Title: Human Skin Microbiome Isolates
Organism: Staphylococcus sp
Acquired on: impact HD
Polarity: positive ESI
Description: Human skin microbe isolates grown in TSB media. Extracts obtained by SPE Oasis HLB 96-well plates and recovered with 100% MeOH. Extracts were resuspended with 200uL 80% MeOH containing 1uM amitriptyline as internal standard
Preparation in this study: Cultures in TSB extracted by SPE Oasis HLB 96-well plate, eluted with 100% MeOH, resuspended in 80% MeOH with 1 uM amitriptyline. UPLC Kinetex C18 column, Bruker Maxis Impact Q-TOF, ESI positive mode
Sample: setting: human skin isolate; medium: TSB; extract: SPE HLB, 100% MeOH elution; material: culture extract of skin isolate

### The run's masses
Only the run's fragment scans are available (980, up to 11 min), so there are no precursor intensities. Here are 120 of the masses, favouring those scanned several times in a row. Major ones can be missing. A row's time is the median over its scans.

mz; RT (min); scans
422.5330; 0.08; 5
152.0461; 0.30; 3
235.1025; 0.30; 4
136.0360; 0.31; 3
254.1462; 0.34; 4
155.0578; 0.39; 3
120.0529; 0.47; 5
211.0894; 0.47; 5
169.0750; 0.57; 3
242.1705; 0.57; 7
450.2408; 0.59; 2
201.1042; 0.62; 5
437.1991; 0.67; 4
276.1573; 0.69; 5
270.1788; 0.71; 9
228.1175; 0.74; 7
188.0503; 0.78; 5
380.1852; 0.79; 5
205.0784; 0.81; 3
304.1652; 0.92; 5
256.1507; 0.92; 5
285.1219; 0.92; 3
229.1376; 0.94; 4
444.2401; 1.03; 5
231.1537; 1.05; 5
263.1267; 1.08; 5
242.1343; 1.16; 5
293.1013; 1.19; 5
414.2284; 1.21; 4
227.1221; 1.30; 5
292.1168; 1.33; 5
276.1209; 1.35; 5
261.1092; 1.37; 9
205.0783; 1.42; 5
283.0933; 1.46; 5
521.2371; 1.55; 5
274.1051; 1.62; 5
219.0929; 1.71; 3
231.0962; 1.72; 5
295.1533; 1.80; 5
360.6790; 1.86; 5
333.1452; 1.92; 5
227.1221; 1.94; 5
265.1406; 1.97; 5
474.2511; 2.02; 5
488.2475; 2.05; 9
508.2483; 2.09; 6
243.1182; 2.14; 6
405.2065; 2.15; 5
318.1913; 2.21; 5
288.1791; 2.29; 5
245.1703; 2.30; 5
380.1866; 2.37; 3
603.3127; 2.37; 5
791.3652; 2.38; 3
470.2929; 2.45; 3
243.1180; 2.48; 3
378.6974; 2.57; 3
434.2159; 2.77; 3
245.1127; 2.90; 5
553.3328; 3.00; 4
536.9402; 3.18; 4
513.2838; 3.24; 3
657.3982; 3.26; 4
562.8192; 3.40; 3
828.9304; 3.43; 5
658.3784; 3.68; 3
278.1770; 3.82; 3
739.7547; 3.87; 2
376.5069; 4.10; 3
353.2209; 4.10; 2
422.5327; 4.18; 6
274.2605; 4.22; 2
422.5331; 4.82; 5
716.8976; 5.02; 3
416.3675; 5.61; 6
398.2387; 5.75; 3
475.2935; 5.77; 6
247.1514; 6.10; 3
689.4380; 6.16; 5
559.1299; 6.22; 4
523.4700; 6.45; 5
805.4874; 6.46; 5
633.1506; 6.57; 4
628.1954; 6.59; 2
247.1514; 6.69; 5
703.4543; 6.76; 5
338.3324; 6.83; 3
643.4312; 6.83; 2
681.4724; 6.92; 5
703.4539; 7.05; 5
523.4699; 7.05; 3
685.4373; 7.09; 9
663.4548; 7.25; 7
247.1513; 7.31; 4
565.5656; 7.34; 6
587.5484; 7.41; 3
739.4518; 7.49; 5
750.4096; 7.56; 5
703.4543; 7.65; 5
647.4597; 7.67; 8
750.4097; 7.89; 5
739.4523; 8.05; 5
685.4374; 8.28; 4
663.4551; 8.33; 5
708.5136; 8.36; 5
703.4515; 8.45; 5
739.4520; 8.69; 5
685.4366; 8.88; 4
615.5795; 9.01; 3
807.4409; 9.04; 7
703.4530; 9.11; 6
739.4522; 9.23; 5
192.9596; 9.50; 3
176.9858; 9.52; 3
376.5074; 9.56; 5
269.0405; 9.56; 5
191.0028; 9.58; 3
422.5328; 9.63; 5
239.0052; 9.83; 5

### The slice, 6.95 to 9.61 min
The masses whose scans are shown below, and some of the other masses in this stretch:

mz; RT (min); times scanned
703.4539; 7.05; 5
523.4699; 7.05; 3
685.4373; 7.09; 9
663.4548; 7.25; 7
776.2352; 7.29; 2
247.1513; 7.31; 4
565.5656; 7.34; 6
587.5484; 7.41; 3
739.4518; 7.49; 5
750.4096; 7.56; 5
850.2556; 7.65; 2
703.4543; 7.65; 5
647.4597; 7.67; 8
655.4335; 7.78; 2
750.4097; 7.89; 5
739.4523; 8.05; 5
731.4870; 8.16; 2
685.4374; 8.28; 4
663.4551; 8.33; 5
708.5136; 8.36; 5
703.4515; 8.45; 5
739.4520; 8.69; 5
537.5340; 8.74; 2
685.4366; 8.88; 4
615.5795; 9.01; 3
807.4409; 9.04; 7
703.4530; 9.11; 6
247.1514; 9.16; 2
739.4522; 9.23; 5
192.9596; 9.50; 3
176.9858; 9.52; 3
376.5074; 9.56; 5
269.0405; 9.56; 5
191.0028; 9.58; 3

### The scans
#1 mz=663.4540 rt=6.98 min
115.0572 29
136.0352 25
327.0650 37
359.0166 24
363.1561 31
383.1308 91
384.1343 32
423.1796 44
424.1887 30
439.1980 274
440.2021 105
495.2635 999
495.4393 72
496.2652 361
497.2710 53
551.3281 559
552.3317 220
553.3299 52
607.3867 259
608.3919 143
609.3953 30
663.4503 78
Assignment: Level 2: Tris(2,4-di-tert-butylphenyl)phosphate | C42H63O4P | [M+H]+ | c1(OP(=O)(Oc2ccc(C(C)(C)C)cc2C(C)(C)C)Oc2ccc(C(C)(C)C)cc2C(C)(C)C)ccc(C(C)(C)C)cc1C(C)(C)C. Compound class: Organic acids and derivatives / Organic phosphoric acids and derivatives.
Peaks:
  551.3281: C34H48O4P+
  663.4503: precursor

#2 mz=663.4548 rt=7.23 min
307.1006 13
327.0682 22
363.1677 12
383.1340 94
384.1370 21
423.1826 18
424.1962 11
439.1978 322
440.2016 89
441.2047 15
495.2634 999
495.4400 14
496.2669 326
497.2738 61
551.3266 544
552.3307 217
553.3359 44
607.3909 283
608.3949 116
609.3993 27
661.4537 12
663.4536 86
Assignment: [M+H]+, C42H63O4P, CC(C)(C)c1ccc(OP(=O)(Oc2ccc(C(C)(C)C)cc2C(C)(C)C)Oc2ccc(C(C)(C)C)cc2C(C)(C)C)c(C(C)(C)C)c1, Tris(2,4-di-tert-butylphenyl)phosphate [level 2]. Compound class: Organic acids and derivatives / Organic phosphoric acids and derivatives.
Peaks:
  551.3266: C34H48O4P+
  607.3909: C38H56O4P+
  663.4536: precursor

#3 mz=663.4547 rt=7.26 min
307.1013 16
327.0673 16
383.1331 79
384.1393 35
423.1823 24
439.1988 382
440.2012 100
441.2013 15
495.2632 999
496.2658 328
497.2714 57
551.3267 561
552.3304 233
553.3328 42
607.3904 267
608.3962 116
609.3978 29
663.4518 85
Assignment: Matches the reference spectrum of Tris(2,4-di-tert-butylphenyl)phosphate. Formula C42H63O4P, ion [M+H]+, structure CC(C)(C)c1ccc(OP(=O)(Oc2ccc(C(C)(C)C)cc2C(C)(C)C)Oc2ccc(C(C)(C)C)cc2C(C)(C)C)c(C(C)(C)C)c1. Belongs to Organic acids and derivatives > Organic phosphoric acids and derivatives.
Peaks:
  551.3267: C34H48O4P+
  607.3904: C38H56O4P+
  663.4518: precursor

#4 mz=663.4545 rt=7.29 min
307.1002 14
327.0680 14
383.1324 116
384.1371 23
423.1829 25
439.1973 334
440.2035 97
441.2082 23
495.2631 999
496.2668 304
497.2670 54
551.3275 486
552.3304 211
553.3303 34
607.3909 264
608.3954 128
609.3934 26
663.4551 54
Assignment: Neutral formula C42H63O4P ([M+H]+); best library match Tris(2,4-di-tert-butylphenyl)phosphate, SMILES CC(C)(C)c1ccc(OP(=O)(Oc2ccc(C(C)(C)C)cc2C(C)(C)C)Oc2ccc(C(C)(C)C)cc2C(C)(C)C)c(C(C)(C)C)c1. (Organic phosphoric acids and derivatives).
Peaks:
  551.3275: C34H48O4P+
  607.3909: C38H56O4P+
  663.4551: precursor

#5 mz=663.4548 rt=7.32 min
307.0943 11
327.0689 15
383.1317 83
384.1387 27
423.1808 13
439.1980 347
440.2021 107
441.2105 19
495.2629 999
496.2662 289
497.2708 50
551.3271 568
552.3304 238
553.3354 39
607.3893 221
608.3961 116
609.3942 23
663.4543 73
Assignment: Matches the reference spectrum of Tris(2,4-di-tert-butylphenyl)phosphate. Formula C42H63O4P, ion [M+H]+, structure CC(C)(C)c1ccc(OP(=O)(Oc2ccc(C(C)(C)C)cc2C(C)(C)C)Oc2ccc(C(C)(C)C)cc2C(C)(C)C)c(C(C)(C)C)c1. (Organic phosphoric acids and derivatives).
Peaks:
  551.3271: C34H48O4P+
  607.3893: C38H56O4P+
  663.4543: precursor

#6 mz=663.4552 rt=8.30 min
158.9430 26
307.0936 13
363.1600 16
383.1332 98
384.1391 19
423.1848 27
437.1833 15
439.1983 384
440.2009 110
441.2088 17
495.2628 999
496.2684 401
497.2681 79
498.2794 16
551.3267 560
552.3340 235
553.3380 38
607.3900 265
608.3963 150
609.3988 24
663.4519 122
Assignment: [M+H]+ of Tris(2,4-di-tert-butylphenyl)phosphate (C42H63O4P); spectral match. CC(C)(C)c1ccc(OP(=O)(Oc2ccc(C(C)(C)C)cc2C(C)(C)C)Oc2ccc(C(C)(C)C)cc2C(C)(C)C)c(C(C)(C)C)c1. Compound class: Organic acids and derivatives / Organic phosphoric acids and derivatives.
Peaks:
  551.3267: C34H48O4P+
  607.3900: C38H56O4P+
  663.4519: precursor

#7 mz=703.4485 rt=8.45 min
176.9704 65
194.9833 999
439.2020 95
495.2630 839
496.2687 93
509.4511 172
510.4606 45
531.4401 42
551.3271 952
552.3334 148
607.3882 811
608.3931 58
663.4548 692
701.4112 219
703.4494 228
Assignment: Tentative composition C42H65NaO5P+. A better scan would help confirm this.
Peaks:
  495.2630: C28H41NaO4P+
  607.3882: C36H57NaO4P+
  663.4548: C42H64O4P+
  703.4494: precursor

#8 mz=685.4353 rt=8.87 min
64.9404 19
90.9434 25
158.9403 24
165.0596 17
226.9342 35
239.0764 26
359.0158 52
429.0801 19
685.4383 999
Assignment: Tentative composition C42H63NaO4P+. This ion alone may not settle the call.

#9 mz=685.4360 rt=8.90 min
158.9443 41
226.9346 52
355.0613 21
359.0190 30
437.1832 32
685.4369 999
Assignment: Ion formula C42H63NaO4P+; adduct and structure open. This ion alone may not settle the call.

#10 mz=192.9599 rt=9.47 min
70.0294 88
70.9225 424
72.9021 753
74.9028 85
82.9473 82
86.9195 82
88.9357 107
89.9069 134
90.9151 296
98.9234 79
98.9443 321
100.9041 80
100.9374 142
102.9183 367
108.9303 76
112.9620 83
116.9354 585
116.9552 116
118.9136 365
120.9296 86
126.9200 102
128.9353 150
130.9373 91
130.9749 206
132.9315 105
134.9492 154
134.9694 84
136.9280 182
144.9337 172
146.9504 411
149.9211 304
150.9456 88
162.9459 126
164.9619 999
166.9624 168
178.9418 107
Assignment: Likely inorganic or metal-containing ion.

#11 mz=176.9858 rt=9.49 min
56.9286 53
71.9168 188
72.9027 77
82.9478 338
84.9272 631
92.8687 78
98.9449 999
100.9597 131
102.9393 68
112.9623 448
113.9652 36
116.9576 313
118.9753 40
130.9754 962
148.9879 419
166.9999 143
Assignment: Likely inorganic or metal-containing ion.

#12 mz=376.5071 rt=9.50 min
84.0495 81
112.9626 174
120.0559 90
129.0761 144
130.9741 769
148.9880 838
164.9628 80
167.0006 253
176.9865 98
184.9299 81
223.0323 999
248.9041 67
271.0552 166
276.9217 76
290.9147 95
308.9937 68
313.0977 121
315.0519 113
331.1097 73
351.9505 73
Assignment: Likely inorganic or metal-containing ion. A better scan would help confirm this.

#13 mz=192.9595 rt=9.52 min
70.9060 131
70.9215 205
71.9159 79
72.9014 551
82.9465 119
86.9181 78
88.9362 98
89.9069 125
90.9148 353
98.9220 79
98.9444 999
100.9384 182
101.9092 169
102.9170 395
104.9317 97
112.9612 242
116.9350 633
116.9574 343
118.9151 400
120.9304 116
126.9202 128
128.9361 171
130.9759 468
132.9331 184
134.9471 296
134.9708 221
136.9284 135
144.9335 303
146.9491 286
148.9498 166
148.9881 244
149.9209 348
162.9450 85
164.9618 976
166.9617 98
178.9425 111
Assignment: Likely inorganic or metal-containing ion.

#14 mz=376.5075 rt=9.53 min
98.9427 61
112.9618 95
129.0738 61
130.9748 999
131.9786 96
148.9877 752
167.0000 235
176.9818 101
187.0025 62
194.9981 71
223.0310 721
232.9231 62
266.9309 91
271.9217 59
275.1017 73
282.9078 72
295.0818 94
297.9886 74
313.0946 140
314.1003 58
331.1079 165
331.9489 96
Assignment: Likely inorganic or metal-containing ion. A better scan would help confirm this.

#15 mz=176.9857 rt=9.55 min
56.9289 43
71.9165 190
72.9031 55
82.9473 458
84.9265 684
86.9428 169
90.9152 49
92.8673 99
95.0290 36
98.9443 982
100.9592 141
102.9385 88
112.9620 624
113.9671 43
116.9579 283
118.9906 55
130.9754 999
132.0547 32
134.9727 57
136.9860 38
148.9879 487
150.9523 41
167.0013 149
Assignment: Likely inorganic or metal-containing ion.

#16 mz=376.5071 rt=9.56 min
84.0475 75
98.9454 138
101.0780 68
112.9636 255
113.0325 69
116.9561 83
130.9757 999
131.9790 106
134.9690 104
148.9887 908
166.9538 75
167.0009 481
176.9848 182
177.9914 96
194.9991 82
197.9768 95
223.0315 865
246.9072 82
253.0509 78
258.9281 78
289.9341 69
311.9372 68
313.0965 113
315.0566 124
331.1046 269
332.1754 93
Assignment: Likely inorganic or metal-containing ion. A better scan would help confirm this.

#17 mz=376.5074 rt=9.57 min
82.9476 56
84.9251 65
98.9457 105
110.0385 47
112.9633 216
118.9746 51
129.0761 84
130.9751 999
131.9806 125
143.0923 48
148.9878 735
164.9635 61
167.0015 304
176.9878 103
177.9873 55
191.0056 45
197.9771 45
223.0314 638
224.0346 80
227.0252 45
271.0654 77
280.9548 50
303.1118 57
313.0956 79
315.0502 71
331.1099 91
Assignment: Likely inorganic or metal-containing ion. A better scan would help confirm this.

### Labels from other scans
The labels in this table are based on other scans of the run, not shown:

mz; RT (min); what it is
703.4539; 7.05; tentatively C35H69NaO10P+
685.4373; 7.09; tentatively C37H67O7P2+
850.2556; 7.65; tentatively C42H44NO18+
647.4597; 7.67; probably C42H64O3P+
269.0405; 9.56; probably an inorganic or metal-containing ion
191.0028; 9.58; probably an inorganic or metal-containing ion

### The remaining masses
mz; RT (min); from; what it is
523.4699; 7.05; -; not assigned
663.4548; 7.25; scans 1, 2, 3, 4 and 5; putatively Tris(2,4-di-tert-butylphenyl)phosphate, C42H63O4P [M+H]+, usually a lab contaminant
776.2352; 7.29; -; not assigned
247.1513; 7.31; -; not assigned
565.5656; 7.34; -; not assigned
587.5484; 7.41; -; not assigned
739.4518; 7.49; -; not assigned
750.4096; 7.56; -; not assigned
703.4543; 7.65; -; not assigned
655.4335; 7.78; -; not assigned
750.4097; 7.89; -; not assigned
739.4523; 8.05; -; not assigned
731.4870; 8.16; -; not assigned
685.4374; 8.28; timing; probably [M+Na]+ of the molecule that gives 663.4551 (putatively Tris(2,4-di-tert-butylphenyl)phosphate), usually a lab contaminant
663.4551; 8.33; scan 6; putatively Tris(2,4-di-tert-butylphenyl)phosphate, C42H63O4P [M+H]+, usually a lab contaminant
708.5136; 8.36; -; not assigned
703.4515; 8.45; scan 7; tentatively C42H65NaO5P+
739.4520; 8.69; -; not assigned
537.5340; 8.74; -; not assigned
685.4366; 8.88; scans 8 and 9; tentatively C42H63NaO4P+
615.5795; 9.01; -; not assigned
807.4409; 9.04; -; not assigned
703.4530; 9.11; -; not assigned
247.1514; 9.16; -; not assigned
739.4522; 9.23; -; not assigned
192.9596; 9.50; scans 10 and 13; probably an inorganic or metal-containing ion
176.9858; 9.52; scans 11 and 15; probably an inorganic or metal-containing ion
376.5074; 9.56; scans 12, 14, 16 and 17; probably an inorganic or metal-containing ion

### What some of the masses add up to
- At 8.33 min, 2 masses probably come from one molecule, putatively Tris(2,4-di-tert-butylphenyl)phosphate (C42H63O4P), usually a lab contaminant: 663.4551 [M+H]+ and 685.4374 [M+Na]+.